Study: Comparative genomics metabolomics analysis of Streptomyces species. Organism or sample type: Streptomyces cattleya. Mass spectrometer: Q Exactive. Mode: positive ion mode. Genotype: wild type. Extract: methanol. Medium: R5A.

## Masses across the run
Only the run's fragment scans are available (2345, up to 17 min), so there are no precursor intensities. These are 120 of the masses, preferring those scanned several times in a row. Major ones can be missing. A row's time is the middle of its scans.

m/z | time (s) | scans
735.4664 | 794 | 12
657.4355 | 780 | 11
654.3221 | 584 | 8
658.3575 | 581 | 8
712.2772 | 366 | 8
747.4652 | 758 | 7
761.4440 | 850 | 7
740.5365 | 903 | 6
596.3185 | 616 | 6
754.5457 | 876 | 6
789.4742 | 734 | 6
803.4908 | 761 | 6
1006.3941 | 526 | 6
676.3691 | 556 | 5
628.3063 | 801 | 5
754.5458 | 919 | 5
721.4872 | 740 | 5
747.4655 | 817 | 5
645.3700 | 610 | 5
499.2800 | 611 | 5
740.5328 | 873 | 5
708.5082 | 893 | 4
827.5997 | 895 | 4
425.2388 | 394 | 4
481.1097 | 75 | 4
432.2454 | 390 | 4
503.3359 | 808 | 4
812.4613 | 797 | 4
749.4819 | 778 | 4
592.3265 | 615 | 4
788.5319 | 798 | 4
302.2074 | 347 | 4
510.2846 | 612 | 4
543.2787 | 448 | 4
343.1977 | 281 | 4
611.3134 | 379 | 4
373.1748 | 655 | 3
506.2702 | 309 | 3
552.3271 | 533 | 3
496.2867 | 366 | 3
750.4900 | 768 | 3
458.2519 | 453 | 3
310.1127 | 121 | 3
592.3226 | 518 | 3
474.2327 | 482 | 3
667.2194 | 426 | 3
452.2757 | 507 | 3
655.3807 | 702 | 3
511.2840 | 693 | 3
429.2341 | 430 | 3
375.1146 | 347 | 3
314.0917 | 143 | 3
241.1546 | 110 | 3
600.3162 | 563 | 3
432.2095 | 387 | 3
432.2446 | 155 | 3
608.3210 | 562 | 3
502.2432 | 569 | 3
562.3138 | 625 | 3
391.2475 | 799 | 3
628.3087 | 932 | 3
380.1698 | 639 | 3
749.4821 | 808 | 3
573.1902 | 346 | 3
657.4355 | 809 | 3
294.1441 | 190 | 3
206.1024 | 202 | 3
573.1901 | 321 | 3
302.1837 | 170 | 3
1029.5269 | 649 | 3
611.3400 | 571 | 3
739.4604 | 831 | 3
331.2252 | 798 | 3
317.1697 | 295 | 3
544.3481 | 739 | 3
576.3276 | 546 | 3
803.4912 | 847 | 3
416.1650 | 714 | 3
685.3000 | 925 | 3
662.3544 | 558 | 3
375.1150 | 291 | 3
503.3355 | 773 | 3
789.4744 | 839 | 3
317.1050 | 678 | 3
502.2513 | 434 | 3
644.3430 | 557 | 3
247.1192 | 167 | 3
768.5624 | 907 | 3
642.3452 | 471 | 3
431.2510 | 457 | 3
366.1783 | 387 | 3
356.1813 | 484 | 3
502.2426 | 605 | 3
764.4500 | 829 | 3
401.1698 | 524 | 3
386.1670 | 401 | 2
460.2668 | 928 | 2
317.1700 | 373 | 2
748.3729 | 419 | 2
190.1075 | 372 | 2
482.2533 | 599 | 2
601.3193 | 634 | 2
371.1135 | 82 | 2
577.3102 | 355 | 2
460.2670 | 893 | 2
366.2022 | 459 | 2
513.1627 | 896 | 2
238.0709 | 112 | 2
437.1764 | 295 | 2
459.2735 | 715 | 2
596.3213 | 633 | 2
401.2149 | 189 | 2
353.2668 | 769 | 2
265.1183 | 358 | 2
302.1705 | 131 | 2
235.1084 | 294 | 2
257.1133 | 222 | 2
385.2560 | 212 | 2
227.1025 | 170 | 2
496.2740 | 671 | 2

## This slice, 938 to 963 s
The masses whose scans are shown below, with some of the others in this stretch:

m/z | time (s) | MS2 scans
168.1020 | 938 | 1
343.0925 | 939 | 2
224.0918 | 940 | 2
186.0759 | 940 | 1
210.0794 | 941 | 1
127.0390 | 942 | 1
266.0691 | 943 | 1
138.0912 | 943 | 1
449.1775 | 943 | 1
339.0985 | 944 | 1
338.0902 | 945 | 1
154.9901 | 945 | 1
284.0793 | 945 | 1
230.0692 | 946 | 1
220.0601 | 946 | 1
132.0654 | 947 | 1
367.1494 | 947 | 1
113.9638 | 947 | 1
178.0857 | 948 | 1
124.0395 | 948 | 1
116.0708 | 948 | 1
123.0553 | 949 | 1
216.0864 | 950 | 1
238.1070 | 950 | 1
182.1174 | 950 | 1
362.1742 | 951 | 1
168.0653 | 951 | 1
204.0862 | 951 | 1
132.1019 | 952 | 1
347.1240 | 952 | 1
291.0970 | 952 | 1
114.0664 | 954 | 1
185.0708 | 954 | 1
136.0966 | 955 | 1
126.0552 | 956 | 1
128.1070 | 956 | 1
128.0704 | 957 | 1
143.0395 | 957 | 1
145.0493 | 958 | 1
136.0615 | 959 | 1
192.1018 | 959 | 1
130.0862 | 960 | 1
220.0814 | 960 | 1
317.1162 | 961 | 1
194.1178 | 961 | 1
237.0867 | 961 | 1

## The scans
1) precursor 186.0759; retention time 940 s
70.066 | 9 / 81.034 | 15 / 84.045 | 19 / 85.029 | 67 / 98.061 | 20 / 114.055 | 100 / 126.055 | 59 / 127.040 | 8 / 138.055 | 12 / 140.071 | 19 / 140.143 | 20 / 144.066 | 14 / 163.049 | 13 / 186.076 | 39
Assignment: Ion formula C8H12NO4+; adduct and structure open.
Peaks:
  186.076: C8H12NO4+ precursor
  144.066: C6H10NO3+ (C2H2O lost)
  140.071: C7H10NO2+ (CH2O2 lost)
  138.055: C7H8NO2+ (CH4O2 lost)
  127.040: C6H7O3+ (C2H5NO lost)
  126.055: C6H8NO2+ (C2H4O2 lost)
  114.055: C5H8NO2+ (C3H4O2 lost)
  98.061: C5H8NO+ (C3H4O3 lost)
  85.029: C4H5O2+ (C4H7NO2 lost)
  84.045: C4H6NO+ (C4H6O3 lost)
  81.034: C5H5O+ (C3H7NO3 lost)
  70.066: C4H8N+ (C4H4O4 lost)

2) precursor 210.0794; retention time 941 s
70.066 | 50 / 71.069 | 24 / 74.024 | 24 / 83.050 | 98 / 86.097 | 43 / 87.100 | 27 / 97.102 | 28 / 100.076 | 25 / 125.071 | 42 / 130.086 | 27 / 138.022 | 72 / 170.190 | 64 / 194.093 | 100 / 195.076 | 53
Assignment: Best ion formula, uncertain: C7H16NO4S+.
Peaks:
  138.022: C3H8NO3S+ (C4H8O lost)
  130.086: C6H12NO2+ (CH4O2S lost)
  100.076: C5H10NO+ (C2H6O3S lost)
  97.102: C7H13+ (H3NO4S lost)
  86.097: C5H12N+ (C2H4O4S lost)
  83.050: C5H7O+
  74.024: C2H4NO2+ (C5H12O2S lost)
  70.066: C4H8N+ (C3H8O4S lost)

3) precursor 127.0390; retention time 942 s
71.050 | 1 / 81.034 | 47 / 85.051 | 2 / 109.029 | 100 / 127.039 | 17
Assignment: Ion formula C6H7O3+; adduct and structure open.
Peaks:
  127.039: C6H7O3+ precursor
  109.029: C6H5O2+ (H2O lost)
  81.034: C5H5O+ (CH2O2 lost)

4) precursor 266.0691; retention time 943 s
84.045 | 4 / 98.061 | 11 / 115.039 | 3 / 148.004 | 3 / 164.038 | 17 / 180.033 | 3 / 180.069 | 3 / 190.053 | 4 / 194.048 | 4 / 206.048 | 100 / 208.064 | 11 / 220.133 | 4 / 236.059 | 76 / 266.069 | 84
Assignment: Likely formula C9H15NO6S ([M+H]+, ion C9H16NO6S+).
Peaks:
  266.069: C9H16NO6S+ precursor
  236.059: C8H14NO5S+ (CH2O lost)
  208.064: C7H14NO4S+ (C2H2O2 lost)
  206.048: C7H12NO4S+ (C2H4O2 lost)
  164.038: C5H10NO3S+ (C4H6O3 lost)
  98.061: C5H8NO+ (C4H8O5S lost)
  84.045: C4H6NO+ (C5H10O5S lost)

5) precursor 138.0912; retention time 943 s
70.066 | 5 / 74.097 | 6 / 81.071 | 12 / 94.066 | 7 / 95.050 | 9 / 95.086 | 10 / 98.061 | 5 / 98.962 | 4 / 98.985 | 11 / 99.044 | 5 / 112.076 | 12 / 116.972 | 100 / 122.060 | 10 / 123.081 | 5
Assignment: Ion formula C8H12NO+; adduct and structure open. Some main peaks are unassigned, so the spectrum may be mixed.

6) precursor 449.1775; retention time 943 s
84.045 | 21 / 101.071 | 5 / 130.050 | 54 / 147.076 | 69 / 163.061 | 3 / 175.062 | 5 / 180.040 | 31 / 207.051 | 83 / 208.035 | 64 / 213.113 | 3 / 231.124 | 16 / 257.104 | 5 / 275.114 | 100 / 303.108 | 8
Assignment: Best ion formula, uncertain: C19H25N6O7+.
Peaks:
  303.108: C14H15N4O4+ (C5H10N2O3 lost)
  257.104: C13H13N4O2+ (C6H12N2O5 lost)
  208.035: C8H6N3O4+
  207.051: C8H7N4O3+
  180.040: C7H6N3O3+
  175.062: C8H7N4O+
  147.076: C5H11N2O3+
  130.050: C5H8NO3+
  101.071: C4H9N2O+
  84.045: C4H6NO+

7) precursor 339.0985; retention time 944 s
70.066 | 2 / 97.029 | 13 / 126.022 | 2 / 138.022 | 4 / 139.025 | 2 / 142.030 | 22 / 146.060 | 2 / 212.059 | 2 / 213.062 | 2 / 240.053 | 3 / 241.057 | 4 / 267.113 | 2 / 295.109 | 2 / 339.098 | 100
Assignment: Likely formula C13H20N2O5S ([M+Na]+, ion C13H20N2NaO5S+).
Structure candidates for C13H20N2O5S [M+Na]+, most likely first:
  Carbapenam 17927-D, CC(=O)NCCSC1CC2C(C(C)O)C(=O)N2C1C(=O)O: 20%
  CC(=O)NCCSC1CC2C(CCO)C(=O)N2C1C(=O)O (in silico): 4%
  other: 76%
Peaks:
  339.098: C13H20N2NaO5S+ precursor
  295.109: C12H20N2NaO3S+ (CO2 lost)
  267.113: C11H20N2NaO2S+ (C2O3 lost)
  212.059: C6H14NO5S+ (C7H6NNa lost)
  146.060: C9H8NO+
  138.022: C3H8NO3S+
  126.022: C2H8NO3S+
  97.029: C5H5O2+
  70.066: C4H8N+

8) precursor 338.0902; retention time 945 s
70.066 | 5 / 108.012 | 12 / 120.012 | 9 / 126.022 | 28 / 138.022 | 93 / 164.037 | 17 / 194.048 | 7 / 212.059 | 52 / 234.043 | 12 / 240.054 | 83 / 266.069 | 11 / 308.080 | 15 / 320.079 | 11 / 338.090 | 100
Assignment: Ranked ion formulas (unconfirmed): C12H20NO8S+ 0.78; C15H17ClN3O4+ 0.21. If C12H20NO8S+: assigned ions: 320.079 C12H18NO7S+, 308.080 C11H18NO7S+, 240.054 C7H14NO6S+, 234.043 C8H12NO5S+, 212.059 C6H14NO5S+, 194.048 C6H12NO4S+, 164.037 C5H10NO3S+, 138.022 C3H8NO3S+, 126.022 C2H8NO3S+, 120.012 C3H6NO2S+, 108.012 C2H6NO2S+, 70.066 C4H8N+. Mass differences fit H2O to 320.079, CH2O to 308.080.

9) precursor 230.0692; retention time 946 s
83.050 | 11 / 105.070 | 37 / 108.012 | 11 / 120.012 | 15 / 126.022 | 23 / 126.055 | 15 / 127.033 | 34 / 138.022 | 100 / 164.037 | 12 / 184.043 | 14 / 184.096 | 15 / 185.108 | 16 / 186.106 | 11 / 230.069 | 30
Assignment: Tentatively TES, O=S(=O)(O)CCNC(CO)(CO)CO (C6H15NO6S, [M+H]+). The call may need more than this one scan.
Structure candidates for C6H15NO6S [M+H]+, most likely first:
  TES, O=S(=O)(O)CCNC(CO)(CO)CO: 66%
  other: 34%
Peaks:
  230.069: C6H16NO6S+ precursor
  164.037: C5H10NO3S+
  138.022: C3H8NO3S+ (C3H8O3 lost)
  126.055: C6H8NO2+
  126.022: C2H8NO3S+ (C4H8O3 lost)
  120.012: C3H6NO2S+
  108.012: C2H6NO2S+ (C4H10O4 lost)
  83.050: C5H7O+

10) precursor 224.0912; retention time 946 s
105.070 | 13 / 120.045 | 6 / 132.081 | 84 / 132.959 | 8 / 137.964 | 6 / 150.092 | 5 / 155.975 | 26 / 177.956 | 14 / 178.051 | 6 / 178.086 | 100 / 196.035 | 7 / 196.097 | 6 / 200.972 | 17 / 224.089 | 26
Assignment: Likely formula C11H13NO4 ([M+H]+, ion C11H14NO4+). Likely class: Carboxylic acids and derivatives.
Structure candidates for C11H13NO4 [M+H]+, most likely first:
  2-(carboxymethylamino)-3-phenylpropanoic acid, O=C(O)CNC(Cc1ccccc1)C(=O)O: 24%
  other: 76%
Peaks:
  196.097: C10H14NO3+ (CO lost)
  178.086: C10H12NO2+ (CH2O2 lost)
  178.051: C9H8NO3+ (C2H6O lost)
  150.092: C9H12NO+ (C2H2O3 lost)
  132.081: C9H10N+ (C2H4O4 lost)
  120.045: C7H6NO+ (C4H8O3 lost)
  105.070: C8H9+ (C3H5NO4 lost)

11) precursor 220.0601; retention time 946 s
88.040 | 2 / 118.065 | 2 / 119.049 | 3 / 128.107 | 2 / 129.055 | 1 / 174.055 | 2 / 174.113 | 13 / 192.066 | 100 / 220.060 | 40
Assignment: Likely formula C11H9NO4 ([M+H]+, ion C11H10NO4+). Likely class: Quinolines and derivatives.
Structure candidates for C11H9NO4 [M+H]+, most likely first:
  4-hydroxy-8-methoxyquinoline-2-carboxylic acid, COc1cccc2c(O)cc(C(=O)O)nc12: 35%
  6-Methoxykynurenic acid, COc1ccc2[nH]c(C(=O)O)cc(=O)c2c1: 6%
  7-Methoxy-4-oxo-1,4-dihydroquinoline-2-carboxylic acid, COc1ccc2c(=O)cc(C(=O)O)[nH]c2c1: 5%
  COc1cc(C(=O)O)nc2c(O)cccc12: 3%
  other: 51%
Peaks:
  220.060: C11H10NO4+ precursor
  192.066: C10H10NO3+ (CO lost)

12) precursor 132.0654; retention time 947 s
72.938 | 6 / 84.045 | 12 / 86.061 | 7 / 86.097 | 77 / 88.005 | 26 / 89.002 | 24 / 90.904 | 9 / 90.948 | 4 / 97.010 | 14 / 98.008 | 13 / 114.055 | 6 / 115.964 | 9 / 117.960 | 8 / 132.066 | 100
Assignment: Best ion formula, uncertain: C5H10NO3+. Some main peaks are unassigned, so the spectrum may be mixed.

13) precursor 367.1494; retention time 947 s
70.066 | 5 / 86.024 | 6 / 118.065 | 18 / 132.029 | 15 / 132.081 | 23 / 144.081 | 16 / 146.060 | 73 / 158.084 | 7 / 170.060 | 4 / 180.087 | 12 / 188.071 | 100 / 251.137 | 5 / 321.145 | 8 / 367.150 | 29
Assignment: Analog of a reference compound (O=C(O)CCCC(NC(Cc1c[nH]c2ccccc12)C(=O)O)C(=O)O); mass difference +18.0106, +H2O. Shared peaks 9, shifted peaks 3. Ion formula C17H23N2O7+. Reads as water added: a hydrated form, or a less dehydrated ion of the same compound. The formula is firmer than the structure.
Peaks:
  367.150: C17H23N2O7+ precursor
  321.145: C16H21N2O5+ (CH2O2 lost)
  188.071: C11H10NO2+ (C6H13NO5 lost)
  180.087: C6H14NO5+ (C11H9NO2 lost)
  170.060: C11H8NO+ (C6H15NO6 lost)
  146.060: C9H8NO+
  144.081: C10H10N+
  132.081: C9H10N+
  118.065: C8H8N+

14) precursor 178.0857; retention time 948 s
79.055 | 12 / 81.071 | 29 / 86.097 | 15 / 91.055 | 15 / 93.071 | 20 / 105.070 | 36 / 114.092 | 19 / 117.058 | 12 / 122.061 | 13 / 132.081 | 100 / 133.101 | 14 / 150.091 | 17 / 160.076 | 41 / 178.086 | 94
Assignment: Ion formula C10H12NO2+; adduct and structure open.
Peaks:
  178.086: C10H12NO2+ precursor
  160.076: C10H10NO+ (H2O lost)
  150.091: C9H12NO+ (CO lost)
  132.081: C9H10N+ (CH2O2 lost)
  122.061: C7H8NO+ (C3H4O lost)
  117.058: C8H7N+•
  105.070: C8H9+ (C2H3NO2 lost)
  93.071: C7H9+ (C3H3NO2 lost)
  91.055: C7H7+ (C3H5NO2 lost)
  81.071: C6H9+ (C4H3NO2 lost)
  79.055: C6H7+ (C4H5NO2 lost)

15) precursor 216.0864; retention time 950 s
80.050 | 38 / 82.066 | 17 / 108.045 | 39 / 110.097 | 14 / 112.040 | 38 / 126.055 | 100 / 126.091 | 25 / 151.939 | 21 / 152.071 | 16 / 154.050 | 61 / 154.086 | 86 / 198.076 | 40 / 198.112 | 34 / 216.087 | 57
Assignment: Ion formula C9H14NO5+; adduct and structure open.
Peaks:
  216.087: C9H14NO5+ precursor
  198.076: C9H12NO4+ (H2O lost)
  154.086: C8H12NO2+ (CH2O3 lost)
  154.050: C7H8NO3+ (C2H6O2 lost)
  152.071: C8H10NO2+ (CH2O2 + H2O lost)
  126.091: C7H12NO+ (C2H2O4 lost)
  126.055: C6H8NO2+ (C3H6O3 lost)
  112.040: C5H6NO2+ (C4H8O3 lost)
  110.097: C7H12N+ (C2H2O5 lost)
  108.045: C6H6NO+ (C3H8O4 lost)
  82.066: C5H8N+ (C4H6O5 lost)
  80.050: C5H6N+ (C4H8O5 lost)

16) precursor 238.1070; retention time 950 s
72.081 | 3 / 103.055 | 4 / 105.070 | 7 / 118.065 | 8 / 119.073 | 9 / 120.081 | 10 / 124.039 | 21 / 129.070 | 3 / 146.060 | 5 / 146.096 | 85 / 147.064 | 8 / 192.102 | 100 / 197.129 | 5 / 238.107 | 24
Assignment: Likely formula C12H15NO4 ([M+H]+, ion C12H16NO4+). Likely class: Carboxylic acids and derivatives.
Peaks:
  238.107: C12H16NO4+ precursor
  192.102: C11H14NO2+ (CH2O2 lost)
  146.096: C10H12N+ (C2H4O4 lost)
  146.060: C9H8NO+ (C3H8O3 lost)
  124.039: C6H6NO2+ (C6H10O2 lost)
  120.081: C8H10N+ (C4H6O4 lost)
  118.065: C8H8N+ (C4H8O4 lost)
  105.070: C8H9+ (C4H7NO4 lost)
  103.055: C8H7+ (C4H9NO4 lost)

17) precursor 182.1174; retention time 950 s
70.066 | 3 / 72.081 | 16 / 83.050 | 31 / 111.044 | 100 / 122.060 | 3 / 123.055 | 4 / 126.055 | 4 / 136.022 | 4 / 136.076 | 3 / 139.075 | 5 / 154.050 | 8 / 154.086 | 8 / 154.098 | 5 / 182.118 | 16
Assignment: Likely formula C10H15NO2 ([M+H]+, ion C10H16NO2+).
Structure candidates for C10H15NO2 [M+H]+, most likely first:
  5-(1-Pyrrolidinylmethyl)-2-furanmethanol, OCc1ccc(CN2CCCC2)o1: 9%
  [5-[(but-3-enylamino)methyl]furan-2-yl]methanol, C=CCCNCc1ccc(CO)o1: 9%
  other: 82%
Peaks:
  182.118: C10H16NO2+ precursor
  154.086: C8H12NO2+ (C2H4 lost)
  139.075: C8H11O2+ (C2H5N lost)
  111.044: C6H7O2+ (C4H9N lost)
  83.050: C5H7O+ (C5H9NO lost)
  72.081: C4H10N+ (C6H6O2 lost)

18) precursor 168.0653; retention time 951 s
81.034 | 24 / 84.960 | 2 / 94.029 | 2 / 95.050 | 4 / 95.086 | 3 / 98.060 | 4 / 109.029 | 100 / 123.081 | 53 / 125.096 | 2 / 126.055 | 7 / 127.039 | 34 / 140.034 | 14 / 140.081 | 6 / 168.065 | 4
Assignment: Ion formula C8H10NO3+; adduct and structure open.
Peaks:
  168.065: C8H10NO3+ precursor
  140.034: C6H6NO3+ (C2H4 lost)
  127.039: C6H7O3+ (C2H3N lost)
  126.055: C6H8NO2+ (C2H2O lost)
  109.029: C6H5O2+ (C2H5NO lost)
  98.060: C5H8NO+ (C3H2O2 lost)
  95.050: C6H7O+ (C2H3NO2 lost)
  81.034: C5H5O+ (C3H5NO2 lost)

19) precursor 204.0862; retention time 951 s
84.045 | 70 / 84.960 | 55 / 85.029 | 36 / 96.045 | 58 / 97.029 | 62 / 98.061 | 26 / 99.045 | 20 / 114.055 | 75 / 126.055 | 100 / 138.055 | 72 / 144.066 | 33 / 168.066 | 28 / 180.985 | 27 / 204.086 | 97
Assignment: [M+H-H2O]+ of C8H15NO6; probably N-acetylglucosamine, CC(=O)NC1C(O)OC(CO)C(O)C1O or a near isomer. Likely class: Organooxygen compounds.
Structure candidates, most likely first:
  N-acetylglucosamine, CC(=O)NC1C(O)OC(CO)C(O)C1O as [M+H-H2O]+: 18%
  N-Acetyl-D-Mannosamine, CC(=O)NC(C=O)C(O)C(O)C(O)CO as [M+H-H2O]+: 8%
  CC1=NC2C(O1)OC(CO)C(O)C2O as [M+H]+: 5%
  CC(=O)NC1C(O)C(O)OC(CO)C1O as [M+H-H2O]+: 3%
  other: 66%
Peaks:
  204.086: C8H14NO5+ precursor
  168.066: C8H10NO3+ (2 H2O lost)
  144.066: C6H10NO3+ (C2H4O2 lost)
  138.055: C7H8NO2+
  126.055: C6H8NO2+ (C2H6O3 lost)
  114.055: C5H8NO2+ (C3H6O3 lost)
  99.045: C5H7O2+ (C3H7NO3 lost)
  98.061: C5H8NO+ (C3H6O4 lost)
  97.029: C5H5O2+ (C3H9NO3 lost)
  96.045: C5H6NO+ (C3H8O4 lost)
  85.029: C4H5O2+ (C4H9NO3 lost)
  84.045: C4H6NO+ (C4H8O4 lost)

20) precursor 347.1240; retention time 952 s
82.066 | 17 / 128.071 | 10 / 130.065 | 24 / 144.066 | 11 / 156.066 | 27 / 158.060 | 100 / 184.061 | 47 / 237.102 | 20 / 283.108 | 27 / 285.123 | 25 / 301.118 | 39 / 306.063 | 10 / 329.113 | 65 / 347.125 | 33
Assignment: Likely formula C17H18N2O6 ([M+H]+, ion C17H19N2O6+).
Peaks:
  347.125: C17H19N2O6+ precursor
  329.113: C17H17N2O5+ (H2O lost)
  301.118: C16H17N2O4+ (CH2O2 lost)
  285.123: C16H17N2O3+ (CH2O3 lost)
  283.108: C16H15N2O3+ (CH2O2 + H2O lost)
  237.102: C15H13N2O+ (C2H6O5 lost)
  184.061: C8H10NO4+ (C9H9NO2 lost)
  158.060: C10H8NO+ (C7H11NO5 lost)
  156.066: C7H10NO3+ (C10H9NO3 lost)
  144.066: C6H10NO3+
  130.065: C9H8N+
  128.071: C6H10NO2+
  82.066: C5H8N+

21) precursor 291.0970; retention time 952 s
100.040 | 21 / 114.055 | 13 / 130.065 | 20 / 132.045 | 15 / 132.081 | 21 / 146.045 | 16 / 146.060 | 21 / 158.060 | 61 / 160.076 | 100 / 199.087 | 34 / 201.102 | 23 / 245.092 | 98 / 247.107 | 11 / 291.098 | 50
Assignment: Likely formula C14H14N2O5 ([M+H]+, ion C14H15N2O5+). Likely class: Carboxylic acids and derivatives.
Peaks:
  291.098: C14H15N2O5+ precursor
  245.092: C13H13N2O3+ (CH2O2 lost)
  201.102: C12H13N2O+ (C2H2O4 lost)
  199.087: C12H11N2O+ (C2H4O4 lost)
  160.076: C10H10NO+ (C4H5NO4 lost)
  158.060: C10H8NO+ (C4H7NO4 lost)
  146.060: C9H8NO+ (C5H7NO4 lost)
  146.045: C5H8NO4+ (C9H7NO lost)
  132.081: C9H10N+ (C5H5NO5 lost)
  132.045: C8H6NO+ (C6H9NO4 lost)
  130.065: C9H8N+ (C5H7NO5 lost)
  114.055: C5H8NO2+ (C9H7NO3 lost)
  100.040: C4H6NO2+ (C10H9NO3 lost)

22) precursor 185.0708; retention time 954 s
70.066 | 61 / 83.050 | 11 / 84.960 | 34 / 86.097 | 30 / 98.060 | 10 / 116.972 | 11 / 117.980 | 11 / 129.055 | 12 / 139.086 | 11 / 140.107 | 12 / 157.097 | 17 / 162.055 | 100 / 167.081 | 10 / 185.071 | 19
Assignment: Low-mass fragments fit 83.050 C5H7O+.

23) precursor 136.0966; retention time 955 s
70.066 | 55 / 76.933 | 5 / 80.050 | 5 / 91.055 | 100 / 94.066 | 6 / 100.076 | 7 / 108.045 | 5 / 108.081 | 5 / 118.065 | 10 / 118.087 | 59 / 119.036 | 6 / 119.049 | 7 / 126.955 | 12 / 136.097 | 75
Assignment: Mass differences fit H2O to 118.087. Low-mass fragments fit 118.087 C5H12NO2+.

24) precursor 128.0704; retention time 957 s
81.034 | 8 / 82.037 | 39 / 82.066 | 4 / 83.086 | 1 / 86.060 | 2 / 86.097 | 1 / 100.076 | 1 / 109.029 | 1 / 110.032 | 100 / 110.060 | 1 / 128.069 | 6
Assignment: Ion formula C6H10NO2+; adduct and structure open. This scan alone may not settle the call. Some main peaks are unassigned, so the spectrum may be mixed.

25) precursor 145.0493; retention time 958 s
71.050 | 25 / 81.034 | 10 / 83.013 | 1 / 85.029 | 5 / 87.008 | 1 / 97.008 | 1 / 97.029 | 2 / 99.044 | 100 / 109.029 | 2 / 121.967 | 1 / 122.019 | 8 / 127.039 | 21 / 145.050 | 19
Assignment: Ion formula C6H9O4+; adduct and structure open.
Peaks:
  145.050: C6H9O4+ precursor
  127.039: C6H7O3+ (H2O lost)
  99.044: C5H7O2+ (CH2O2 lost)
  85.029: C4H5O2+ (C2H4O2 lost)
  81.034: C5H5O+ (CH2O2 + H2O lost)
  71.050: C4H7O+ (C2H2O3 lost)

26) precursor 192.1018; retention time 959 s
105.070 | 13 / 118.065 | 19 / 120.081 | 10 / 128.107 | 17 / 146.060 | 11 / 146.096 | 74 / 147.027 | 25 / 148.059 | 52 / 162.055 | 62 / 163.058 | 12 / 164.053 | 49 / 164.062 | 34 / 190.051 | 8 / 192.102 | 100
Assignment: Ion formula C11H14NO2+; adduct and structure open.
Peaks:
  192.102: C11H14NO2+ precursor
  162.055: C9H8NO2+ (C2H6 lost)
  146.096: C10H12N+ (CH2O2 lost)
  146.060: C9H8NO+ (C2H6O lost)
  120.081: C8H10N+ (C3H4O2 lost)
  118.065: C8H8N+ (C3H6O2 lost)
  105.070: C8H9+ (C3H5NO2 lost)

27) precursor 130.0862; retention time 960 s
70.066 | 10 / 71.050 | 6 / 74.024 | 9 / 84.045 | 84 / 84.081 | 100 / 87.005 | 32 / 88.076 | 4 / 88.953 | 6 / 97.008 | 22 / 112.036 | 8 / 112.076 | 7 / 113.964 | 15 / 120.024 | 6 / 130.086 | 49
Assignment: Ion formula C6H12NO2+; adduct and structure open.
Peaks:
  130.086: C6H12NO2+ precursor
  112.076: C6H10NO+ (H2O lost)
  88.076: C4H10NO+ (C2H2O lost)
  84.081: C5H10N+ (CH2O2 lost)
  84.045: C4H6NO+ (C2H6O lost)
  74.024: C2H4NO2+ (C4H8 lost)
  71.050: C4H7O+ (C2H5NO lost)
  70.066: C4H8N+ (C2H4O2 lost)

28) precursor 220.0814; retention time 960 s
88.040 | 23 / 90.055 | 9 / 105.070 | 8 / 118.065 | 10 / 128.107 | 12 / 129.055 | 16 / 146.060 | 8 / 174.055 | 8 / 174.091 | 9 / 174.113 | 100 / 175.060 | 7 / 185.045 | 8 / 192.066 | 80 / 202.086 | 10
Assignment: Best ion formula, uncertain: C8H14NO6+. Another ion of the same compound would help confirm this. Some main peaks are unassigned, so the spectrum may be mixed.

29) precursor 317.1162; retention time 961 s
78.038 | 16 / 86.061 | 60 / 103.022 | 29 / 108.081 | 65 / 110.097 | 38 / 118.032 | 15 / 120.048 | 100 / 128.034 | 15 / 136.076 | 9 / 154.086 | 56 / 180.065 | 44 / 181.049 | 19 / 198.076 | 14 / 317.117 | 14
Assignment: Tentatively Carbapenam 17927-D, CC(=O)NCCSC1CC2C(C(C)O)C(=O)N2C1C(=O)O or a related isomer (C13H20N2O5S, [M+H]+).
Structure candidates for C13H20N2O5S [M+H]+, most likely first:
  Carbapenam 17927-D, CC(=O)NCCSC1CC2C(C(C)O)C(=O)N2C1C(=O)O: 20%
  other: 80%
Peaks:
  317.117: C13H21N2O5S+ precursor
  198.076: C9H12NO4+ (C4H9NOS lost)
  181.049: C9H9O4+ (C4H12N2OS lost)
  180.065: C9H10NO3+ (C4H11NO2S lost)
  154.086: C8H12NO2+ (C5H9NO3S lost)
  136.076: C8H10NO+ (C5H11NO4S lost)
  128.034: C5H6NO3+ (C8H15NO2S lost)
  120.048: C4H10NOS+ (C9H11NO4 lost)
  118.032: C4H8NOS+ (C9H13NO4 lost)
  110.097: C7H12N+
  108.081: C7H10N+
  103.022: C4H7OS+
  86.061: C4H8NO+
  78.038: C2H8NS+

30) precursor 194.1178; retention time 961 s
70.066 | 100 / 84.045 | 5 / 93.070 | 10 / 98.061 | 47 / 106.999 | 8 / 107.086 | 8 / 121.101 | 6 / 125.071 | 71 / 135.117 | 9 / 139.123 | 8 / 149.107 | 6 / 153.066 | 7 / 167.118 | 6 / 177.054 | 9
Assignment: Ion formula C11H16NO2+; adduct and structure open.
Peaks:
  135.117: C10H15+ (CHNO2 lost)
  121.101: C9H13+ (C2H3NO2 lost)
  107.086: C8H11+ (C3H5NO2 lost)
  98.061: C5H8NO+ (C6H8O lost)
  93.070: C7H9+ (C4H7NO2 lost)
  84.045: C4H6NO+ (C7H10O lost)
  70.066: C4H8N+ (C7H8O2 lost)

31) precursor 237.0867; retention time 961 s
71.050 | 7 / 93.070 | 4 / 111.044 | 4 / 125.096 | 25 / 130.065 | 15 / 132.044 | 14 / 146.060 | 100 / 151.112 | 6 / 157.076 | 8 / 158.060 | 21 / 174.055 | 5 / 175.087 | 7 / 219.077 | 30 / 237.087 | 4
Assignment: Best ion formula, uncertain: C11H13N2O4+. The call may need more than this one scan.
Structure candidates for C11H12N2O4 [M+H]+, most likely first:
  3-(3-hydroxy-2-oxo-2,3-dihydro-1H-indol-3-yl)-alanine, NC(CC1(O)C(=O)Nc2ccccc21)C(=O)O: 20%
  O=C(O)C1CC2c3ccccc3N(O)C2(O)N1: 7%
  2-amino-3-(3,4-dihydroxyindol-3-yl)propanoic acid, NC(CC1(O)C=Nc2cccc(O)c21)C(=O)O: 3%
  other: 70%
Peaks:
  237.087: C11H13N2O4+ precursor
  219.077: C11H11N2O3+ (H2O lost)
  175.087: C10H11N2O+ (CH2O3 lost)
  174.055: C10H8NO2+ (CH5NO2 lost)
  158.060: C10H8NO+ (CH5NO3 lost)
  157.076: C10H9N2+ (CH4O4 lost)
  146.060: C9H8NO+ (C2H5NO3 lost)
  132.044: C8H6NO+ (C3H7NO3 lost)
  130.065: C9H8N+ (C2H5NO4 lost)
  125.096: C8H13O+ (C3N2O3 lost)
  111.044: C6H7O2+ (C5H6N2O2 lost)
  93.070: C7H9+ (C4H4N2O4 lost)
  71.050: C4H7O+ (C7H6N2O3 lost)

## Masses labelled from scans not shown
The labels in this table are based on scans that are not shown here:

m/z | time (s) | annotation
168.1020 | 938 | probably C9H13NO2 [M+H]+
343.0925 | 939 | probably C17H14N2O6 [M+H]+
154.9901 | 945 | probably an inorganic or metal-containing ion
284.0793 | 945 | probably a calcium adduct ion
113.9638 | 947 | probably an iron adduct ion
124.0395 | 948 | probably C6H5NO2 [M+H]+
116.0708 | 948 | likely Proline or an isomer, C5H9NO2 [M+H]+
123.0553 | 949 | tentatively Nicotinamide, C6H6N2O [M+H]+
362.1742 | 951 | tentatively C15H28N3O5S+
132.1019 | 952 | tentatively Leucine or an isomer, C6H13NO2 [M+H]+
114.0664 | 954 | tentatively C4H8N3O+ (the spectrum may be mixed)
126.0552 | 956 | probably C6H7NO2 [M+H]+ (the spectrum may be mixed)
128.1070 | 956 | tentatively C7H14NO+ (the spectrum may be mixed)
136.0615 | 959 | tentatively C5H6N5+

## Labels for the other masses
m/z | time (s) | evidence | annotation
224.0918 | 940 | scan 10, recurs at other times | probably C11H13NO4 [M+H]+ (perhaps background, or a peak's tail)
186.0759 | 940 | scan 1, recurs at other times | C8H12NO4+ (perhaps background, or a peak's tail)
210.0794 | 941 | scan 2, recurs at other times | tentatively C7H16NO4S+ (perhaps background, or a peak's tail)
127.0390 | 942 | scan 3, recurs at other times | C6H7O3+ (perhaps background, or a peak's tail)
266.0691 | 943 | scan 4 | probably C9H15NO6S [M+H]+
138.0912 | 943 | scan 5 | probably C8H12NO+ (the spectrum may be mixed)
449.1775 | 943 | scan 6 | tentatively C19H25N6O7+
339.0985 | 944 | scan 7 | probably C13H20N2O5S [M+Na]+
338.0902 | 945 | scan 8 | unassigned
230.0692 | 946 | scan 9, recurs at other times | tentatively TES, C6H15NO6S [M+H]+, usually a lab contaminant (perhaps background, or a peak's tail)
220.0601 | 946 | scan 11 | probably C11H9NO4 [M+H]+
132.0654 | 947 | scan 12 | tentatively C5H10NO3+ (the spectrum may be mixed)
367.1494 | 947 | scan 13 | C17H23N2O7+
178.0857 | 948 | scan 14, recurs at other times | C10H12NO2+ (perhaps background, or a peak's tail)
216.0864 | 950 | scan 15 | C9H14NO5+
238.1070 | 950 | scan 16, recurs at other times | probably C12H15NO4 [M+H]+ (perhaps background, or a peak's tail)
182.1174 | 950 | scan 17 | probably C10H15NO2 [M+H]+
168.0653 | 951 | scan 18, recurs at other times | C8H10NO3+ (perhaps background, or a peak's tail)
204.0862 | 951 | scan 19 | likely N-acetylglucosamine or an isomer, C8H15NO6 [M+H-H2O]+
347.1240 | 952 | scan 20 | probably C17H18N2O6 [M+H]+
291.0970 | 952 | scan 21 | probably C14H14N2O5 [M+H]+
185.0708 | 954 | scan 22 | unassigned
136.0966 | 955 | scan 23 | unassigned
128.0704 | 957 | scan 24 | probably C6H10NO2+ (the spectrum may be mixed)
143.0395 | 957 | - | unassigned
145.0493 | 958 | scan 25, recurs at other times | C6H9O4+ (perhaps background, or a peak's tail)
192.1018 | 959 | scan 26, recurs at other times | C11H14NO2+ (perhaps background, or a peak's tail)
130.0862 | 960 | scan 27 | C6H12NO2+
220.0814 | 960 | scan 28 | tentatively C8H14NO6+ (the spectrum may be mixed)
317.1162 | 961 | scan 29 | tentatively Carbapenam 17927-D or an isomer, C13H20N2O5S [M+H]+
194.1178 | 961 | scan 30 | C11H16NO2+
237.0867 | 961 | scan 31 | tentatively C11H13N2O4+